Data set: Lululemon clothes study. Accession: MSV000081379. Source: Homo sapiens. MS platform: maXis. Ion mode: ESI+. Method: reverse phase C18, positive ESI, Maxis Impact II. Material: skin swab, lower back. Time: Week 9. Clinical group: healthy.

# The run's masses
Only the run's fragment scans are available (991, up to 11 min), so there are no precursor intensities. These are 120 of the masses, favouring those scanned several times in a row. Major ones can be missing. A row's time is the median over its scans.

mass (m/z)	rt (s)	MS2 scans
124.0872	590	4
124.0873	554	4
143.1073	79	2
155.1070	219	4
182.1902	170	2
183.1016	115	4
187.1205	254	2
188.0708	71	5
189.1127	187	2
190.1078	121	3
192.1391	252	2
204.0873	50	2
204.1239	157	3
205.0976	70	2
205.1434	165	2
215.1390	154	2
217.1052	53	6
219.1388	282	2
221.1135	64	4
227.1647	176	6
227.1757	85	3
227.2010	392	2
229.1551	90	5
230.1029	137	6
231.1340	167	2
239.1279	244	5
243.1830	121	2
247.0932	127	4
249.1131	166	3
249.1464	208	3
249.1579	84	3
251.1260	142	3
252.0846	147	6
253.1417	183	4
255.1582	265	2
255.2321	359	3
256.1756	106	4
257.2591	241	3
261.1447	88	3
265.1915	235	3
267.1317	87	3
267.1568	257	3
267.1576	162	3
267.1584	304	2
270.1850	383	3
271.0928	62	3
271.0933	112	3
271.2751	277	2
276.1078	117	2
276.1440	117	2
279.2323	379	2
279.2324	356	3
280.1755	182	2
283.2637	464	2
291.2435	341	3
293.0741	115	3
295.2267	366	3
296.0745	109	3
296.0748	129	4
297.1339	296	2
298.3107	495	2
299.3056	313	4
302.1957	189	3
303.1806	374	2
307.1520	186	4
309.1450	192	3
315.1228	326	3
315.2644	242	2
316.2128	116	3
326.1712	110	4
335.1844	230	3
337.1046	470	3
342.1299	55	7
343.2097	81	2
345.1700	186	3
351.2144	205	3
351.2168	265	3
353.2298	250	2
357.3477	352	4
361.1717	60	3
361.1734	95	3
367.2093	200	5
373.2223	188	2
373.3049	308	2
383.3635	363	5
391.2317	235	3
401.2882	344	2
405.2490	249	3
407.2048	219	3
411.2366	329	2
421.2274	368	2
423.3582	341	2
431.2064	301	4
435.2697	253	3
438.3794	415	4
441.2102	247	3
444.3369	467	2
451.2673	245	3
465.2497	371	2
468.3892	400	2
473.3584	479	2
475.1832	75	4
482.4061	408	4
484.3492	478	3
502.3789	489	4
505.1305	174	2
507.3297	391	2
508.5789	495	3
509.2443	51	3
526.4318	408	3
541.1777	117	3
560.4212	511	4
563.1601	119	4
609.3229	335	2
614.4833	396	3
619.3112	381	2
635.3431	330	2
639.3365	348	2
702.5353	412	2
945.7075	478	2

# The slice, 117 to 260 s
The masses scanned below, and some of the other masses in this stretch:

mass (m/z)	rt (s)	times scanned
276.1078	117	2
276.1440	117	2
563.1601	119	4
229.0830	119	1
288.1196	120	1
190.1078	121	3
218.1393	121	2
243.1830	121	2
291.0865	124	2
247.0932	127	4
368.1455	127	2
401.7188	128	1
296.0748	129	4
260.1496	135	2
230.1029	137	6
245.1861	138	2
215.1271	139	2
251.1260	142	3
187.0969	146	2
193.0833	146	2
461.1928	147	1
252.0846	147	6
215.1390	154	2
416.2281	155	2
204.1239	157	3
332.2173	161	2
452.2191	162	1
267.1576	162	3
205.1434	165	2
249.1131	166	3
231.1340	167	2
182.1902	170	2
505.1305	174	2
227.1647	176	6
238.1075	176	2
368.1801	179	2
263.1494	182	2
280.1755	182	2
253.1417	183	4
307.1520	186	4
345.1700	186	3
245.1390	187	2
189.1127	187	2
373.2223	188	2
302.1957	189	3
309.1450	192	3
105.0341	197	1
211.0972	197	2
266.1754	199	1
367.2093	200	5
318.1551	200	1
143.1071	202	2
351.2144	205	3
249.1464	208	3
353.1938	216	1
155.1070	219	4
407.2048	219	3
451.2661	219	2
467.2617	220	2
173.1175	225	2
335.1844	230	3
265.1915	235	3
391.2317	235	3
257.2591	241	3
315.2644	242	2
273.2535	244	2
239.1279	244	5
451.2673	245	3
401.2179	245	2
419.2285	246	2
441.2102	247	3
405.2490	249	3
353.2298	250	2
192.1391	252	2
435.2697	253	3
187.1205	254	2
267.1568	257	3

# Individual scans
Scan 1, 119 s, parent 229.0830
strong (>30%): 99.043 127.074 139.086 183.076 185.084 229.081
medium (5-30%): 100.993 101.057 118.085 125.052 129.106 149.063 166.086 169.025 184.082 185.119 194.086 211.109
Candidate ion formulas, none certain: C9H13N2O5+ 0.45. Neutral losses: CH2O2 to 183.076. Small ions: 118.085 C5H12NO2+.

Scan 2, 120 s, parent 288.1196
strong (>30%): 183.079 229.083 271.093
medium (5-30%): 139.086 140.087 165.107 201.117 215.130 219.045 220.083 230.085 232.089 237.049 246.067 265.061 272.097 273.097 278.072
Tentative composition C16H18NO4+. Possibly formed in the source. Much of the strong signal is not assigned to this ion.

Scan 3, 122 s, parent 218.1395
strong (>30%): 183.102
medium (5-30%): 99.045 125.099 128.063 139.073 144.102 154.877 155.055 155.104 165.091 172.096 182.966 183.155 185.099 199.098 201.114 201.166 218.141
Composition C10H20NO4+; not identified further.

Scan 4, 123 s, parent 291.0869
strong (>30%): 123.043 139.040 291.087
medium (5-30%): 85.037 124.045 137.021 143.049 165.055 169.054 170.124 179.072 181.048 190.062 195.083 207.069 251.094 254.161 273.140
Composition C15H15O6+; not identified further. Class: Flavonoids.
Candidates for C15H14O6 [M+H]+, with the chance of each: epicatechin, Oc1cc(O)c2c(c1)OC(c1ccc(O)c(O)c1)C(O)C2: 0.24 | 3`,4,4`,5,7-Pentahydroxyflavan, Oc1cc(O)c2c(c1)OC(c1ccc(O)c(O)c1)CC2O: 0.05 | Robinetinidol, Oc1ccc2c(c1)OC(c1cc(O)c(O)c(O)c1)C(O)C2: 0.04 | 2-(2,3-dihydroxyphenyl)-3,4-dihydro-2H-chromene-3,5,7-triol, Oc1cc(O)c2c(c1)OC(c1cccc(O)c1O)C(O)C2: 0.03 | not listed: 0.64

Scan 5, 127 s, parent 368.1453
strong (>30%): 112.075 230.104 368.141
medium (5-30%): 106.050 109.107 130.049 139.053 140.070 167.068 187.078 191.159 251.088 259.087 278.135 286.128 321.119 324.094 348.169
Candidate ion formulas, none certain: C16H22N3O7+ 0.15. Small ions: 106.050 C3H8NO3+.

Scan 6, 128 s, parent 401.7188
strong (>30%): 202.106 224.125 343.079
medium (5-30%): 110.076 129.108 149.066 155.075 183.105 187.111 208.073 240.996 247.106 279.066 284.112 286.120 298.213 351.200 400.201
Not annotated.

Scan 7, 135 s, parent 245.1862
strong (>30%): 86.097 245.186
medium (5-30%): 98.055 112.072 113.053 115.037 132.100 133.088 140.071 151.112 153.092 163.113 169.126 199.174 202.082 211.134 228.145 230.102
Composition C12H25N2O3+; not identified further. This scan alone may not settle the call.

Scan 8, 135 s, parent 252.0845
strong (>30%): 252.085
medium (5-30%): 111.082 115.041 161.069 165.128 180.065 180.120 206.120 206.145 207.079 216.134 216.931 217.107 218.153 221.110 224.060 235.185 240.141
Tentative composition C10H15NNaO5+. Another ion of the same compound would help confirm this.

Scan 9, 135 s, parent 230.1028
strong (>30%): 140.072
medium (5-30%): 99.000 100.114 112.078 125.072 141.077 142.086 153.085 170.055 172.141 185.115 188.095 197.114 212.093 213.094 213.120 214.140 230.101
Tentative composition C10H16NO5+.

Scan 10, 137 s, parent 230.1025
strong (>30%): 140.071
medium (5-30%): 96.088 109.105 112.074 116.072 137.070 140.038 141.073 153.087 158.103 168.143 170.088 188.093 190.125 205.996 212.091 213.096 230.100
Tentative composition C10H16NO5+.

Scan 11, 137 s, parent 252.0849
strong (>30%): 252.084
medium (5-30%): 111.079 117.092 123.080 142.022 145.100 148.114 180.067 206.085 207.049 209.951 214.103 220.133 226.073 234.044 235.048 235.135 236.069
Tentative composition C10H15NNaO5+. Another ion of the same compound would help confirm this.

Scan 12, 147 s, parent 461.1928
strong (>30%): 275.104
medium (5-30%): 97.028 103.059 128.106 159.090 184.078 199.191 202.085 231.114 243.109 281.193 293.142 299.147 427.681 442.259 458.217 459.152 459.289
No annotation.

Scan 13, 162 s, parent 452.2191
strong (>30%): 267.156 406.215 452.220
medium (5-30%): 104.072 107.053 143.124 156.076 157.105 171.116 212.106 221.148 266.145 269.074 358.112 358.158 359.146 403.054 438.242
Candidate ion formulas, none certain: C22H34N3O5S+ 0.14. Neutral losses: CH2O2 to 406.215. Small ions: 104.072 C4H10NO2+.

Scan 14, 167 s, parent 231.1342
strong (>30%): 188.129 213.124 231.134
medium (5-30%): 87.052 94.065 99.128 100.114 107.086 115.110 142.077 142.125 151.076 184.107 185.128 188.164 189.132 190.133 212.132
Tentative composition C13H20NaO2+. Another ion of the same compound would help confirm this.

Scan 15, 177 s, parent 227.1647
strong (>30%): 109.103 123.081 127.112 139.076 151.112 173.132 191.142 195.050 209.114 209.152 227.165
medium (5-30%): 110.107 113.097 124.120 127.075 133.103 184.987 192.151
Composition C13H23O3+; not identified further.
Candidates for C13H22O3 [M+H]+, with the chance of each: 6,6-dimethyl-2,5,10-undecanetrione, CC(=O)CCCC(C)(C)C(=O)CCC(C)=O: 0.10 | CC1CC2(C)OC(C)(C1)C1OC(C)(C)OC12: 0.03 | not listed: 0.87

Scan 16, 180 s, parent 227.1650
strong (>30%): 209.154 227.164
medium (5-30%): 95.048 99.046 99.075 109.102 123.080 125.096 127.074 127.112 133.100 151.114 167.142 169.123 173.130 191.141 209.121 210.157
Tentative composition C13H23O3+.

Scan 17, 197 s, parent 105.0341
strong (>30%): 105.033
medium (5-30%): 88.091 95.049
Tentative composition C7H5O+. Possibly formed in the source.

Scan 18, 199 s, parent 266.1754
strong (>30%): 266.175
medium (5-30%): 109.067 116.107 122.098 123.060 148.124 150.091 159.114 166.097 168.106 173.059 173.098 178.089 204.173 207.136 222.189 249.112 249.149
Tentative composition C15H24NO3+.

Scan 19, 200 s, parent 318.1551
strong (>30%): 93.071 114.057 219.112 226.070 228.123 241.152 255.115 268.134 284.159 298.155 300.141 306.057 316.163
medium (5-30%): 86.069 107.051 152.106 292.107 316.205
Small ions: 93.071 C7H9+.

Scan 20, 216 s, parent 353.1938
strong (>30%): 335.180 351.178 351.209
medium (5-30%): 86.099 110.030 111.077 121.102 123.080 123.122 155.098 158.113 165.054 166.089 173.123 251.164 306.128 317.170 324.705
Small ions: 121.102 C9H13+.

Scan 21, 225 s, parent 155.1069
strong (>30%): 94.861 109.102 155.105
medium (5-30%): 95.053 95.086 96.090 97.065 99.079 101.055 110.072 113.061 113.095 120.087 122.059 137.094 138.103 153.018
Composition C9H15O2+; not identified further.
Candidates for C9H14O2 [M+H]+, with the chance of each: 5-pentyl-3H-furan-2-one, CCCCCC1=CCC(=O)O1: 0.11 | 4-butyl-2,3-dihydropyran-6-one, CCCCC1=CC(=O)OCC1: 0.08 | 5-methyl-5-prop-1-enyloxan-2-one, CC=CC1(C)CCC(=O)OC1: 0.04 | not listed: 0.77

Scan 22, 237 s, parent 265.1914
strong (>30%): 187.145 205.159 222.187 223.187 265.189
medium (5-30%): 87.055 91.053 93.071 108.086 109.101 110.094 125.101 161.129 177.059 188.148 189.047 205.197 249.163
Composition C15H25N2O2+; not identified further. This scan alone may not settle the call.

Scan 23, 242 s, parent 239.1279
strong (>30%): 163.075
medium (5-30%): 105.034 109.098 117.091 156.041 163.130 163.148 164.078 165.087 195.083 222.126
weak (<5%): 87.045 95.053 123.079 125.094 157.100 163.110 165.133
Ion C13H19O4+, likely [M+H]+ of C13H18O4; structure open. Class: Benzene and substituted derivatives.

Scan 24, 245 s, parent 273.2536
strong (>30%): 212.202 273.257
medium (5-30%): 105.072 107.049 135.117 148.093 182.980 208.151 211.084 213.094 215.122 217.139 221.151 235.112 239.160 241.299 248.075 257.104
Tentative composition C15H33N2O2+. This scan alone may not settle the call.

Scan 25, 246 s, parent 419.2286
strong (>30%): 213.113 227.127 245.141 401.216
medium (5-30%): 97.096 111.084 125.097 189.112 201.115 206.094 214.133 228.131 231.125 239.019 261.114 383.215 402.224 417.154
Tentative composition C20H35O9+.

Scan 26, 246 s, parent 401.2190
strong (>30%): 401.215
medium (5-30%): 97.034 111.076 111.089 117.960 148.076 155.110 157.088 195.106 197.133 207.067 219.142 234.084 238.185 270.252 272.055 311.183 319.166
Tentative composition C20H33O8+. Another ion of the same compound would help confirm this. Much of the strong signal is not assigned to this ion.

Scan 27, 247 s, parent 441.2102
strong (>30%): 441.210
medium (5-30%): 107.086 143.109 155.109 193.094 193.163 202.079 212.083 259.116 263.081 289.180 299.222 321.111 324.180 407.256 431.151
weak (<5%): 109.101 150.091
Tentative composition C20H34NaO9+. Another ion of the same compound would help confirm this.

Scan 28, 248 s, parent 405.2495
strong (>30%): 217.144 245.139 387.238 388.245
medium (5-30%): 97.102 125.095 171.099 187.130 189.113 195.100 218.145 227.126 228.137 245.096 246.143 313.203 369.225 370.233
Tentative composition C20H37O8+.

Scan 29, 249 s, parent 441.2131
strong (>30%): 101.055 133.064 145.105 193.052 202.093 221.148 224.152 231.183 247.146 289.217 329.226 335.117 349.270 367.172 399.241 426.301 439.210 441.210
Tentative composition C20H34NaO9+. Another ion of the same compound would help confirm this. Much of the strong signal is not assigned to this ion.

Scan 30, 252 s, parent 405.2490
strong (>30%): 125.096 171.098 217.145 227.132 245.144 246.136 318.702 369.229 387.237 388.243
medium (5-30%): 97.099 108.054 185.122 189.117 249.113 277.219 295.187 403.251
Composition C20H37O8+; not identified further. This scan alone may not settle the call. Much of the strong signal is not assigned to this ion.

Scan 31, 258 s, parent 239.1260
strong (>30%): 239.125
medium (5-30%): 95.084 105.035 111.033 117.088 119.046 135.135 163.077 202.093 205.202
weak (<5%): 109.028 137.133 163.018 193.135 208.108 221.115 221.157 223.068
Tentative composition C13H19O4+. This scan alone may not settle the call.

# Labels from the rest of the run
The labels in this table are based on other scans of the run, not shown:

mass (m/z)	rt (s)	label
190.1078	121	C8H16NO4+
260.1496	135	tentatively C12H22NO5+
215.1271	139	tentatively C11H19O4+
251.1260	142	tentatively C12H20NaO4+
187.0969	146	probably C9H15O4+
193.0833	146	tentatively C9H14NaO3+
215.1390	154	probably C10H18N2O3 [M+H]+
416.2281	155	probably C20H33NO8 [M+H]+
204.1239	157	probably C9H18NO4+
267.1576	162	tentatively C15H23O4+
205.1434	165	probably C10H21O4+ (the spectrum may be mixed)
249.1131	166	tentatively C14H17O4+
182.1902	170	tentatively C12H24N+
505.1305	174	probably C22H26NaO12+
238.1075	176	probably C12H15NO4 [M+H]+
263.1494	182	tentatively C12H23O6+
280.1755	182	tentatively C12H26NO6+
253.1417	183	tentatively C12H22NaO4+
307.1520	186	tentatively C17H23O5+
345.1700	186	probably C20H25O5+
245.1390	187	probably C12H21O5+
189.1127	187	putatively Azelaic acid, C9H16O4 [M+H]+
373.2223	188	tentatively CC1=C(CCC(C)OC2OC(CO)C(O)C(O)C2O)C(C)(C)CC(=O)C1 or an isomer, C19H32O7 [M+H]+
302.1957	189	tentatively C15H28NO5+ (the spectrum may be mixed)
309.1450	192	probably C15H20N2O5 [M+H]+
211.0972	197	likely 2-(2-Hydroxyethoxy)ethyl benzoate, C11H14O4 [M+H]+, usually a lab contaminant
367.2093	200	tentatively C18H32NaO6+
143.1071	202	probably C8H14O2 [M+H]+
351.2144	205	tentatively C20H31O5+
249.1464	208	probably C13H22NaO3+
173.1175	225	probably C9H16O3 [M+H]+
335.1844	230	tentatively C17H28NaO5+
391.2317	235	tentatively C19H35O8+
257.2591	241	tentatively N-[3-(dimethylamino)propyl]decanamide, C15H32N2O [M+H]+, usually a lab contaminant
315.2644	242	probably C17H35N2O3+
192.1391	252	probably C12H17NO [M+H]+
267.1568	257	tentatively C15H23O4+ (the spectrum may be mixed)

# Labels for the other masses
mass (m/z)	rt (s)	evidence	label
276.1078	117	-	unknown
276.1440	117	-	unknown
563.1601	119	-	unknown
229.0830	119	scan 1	unknown
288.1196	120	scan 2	tentatively C16H18NO4+ (the spectrum may be mixed)
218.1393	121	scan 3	C10H20NO4+
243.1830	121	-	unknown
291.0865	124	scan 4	C15H15O6+
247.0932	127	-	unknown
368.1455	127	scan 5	unknown
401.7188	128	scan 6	unknown
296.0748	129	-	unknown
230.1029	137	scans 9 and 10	tentatively C10H16NO5+
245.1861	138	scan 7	probably C12H25N2O3+
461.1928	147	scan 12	unknown
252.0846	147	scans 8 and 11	tentatively C10H15NNaO5+
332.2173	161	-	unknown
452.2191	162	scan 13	unknown
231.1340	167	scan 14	tentatively C13H20NaO2+
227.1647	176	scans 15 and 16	C13H23O3+
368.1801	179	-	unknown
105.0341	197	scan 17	tentatively C7H5O+
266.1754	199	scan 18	tentatively C15H24NO3+
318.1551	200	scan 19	unknown
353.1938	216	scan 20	unknown
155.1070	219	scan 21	C9H15O2+
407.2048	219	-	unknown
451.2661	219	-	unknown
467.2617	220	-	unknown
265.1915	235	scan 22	probably C15H25N2O2+
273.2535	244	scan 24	tentatively C15H33N2O2+
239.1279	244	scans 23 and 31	probably C13H18O4 [M+H]+
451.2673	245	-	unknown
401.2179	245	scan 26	tentatively C20H33O8+ (the spectrum may be mixed)
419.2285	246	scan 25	tentatively C20H35O9+
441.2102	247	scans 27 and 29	tentatively C20H34NaO9+
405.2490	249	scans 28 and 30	tentatively C20H37O8+
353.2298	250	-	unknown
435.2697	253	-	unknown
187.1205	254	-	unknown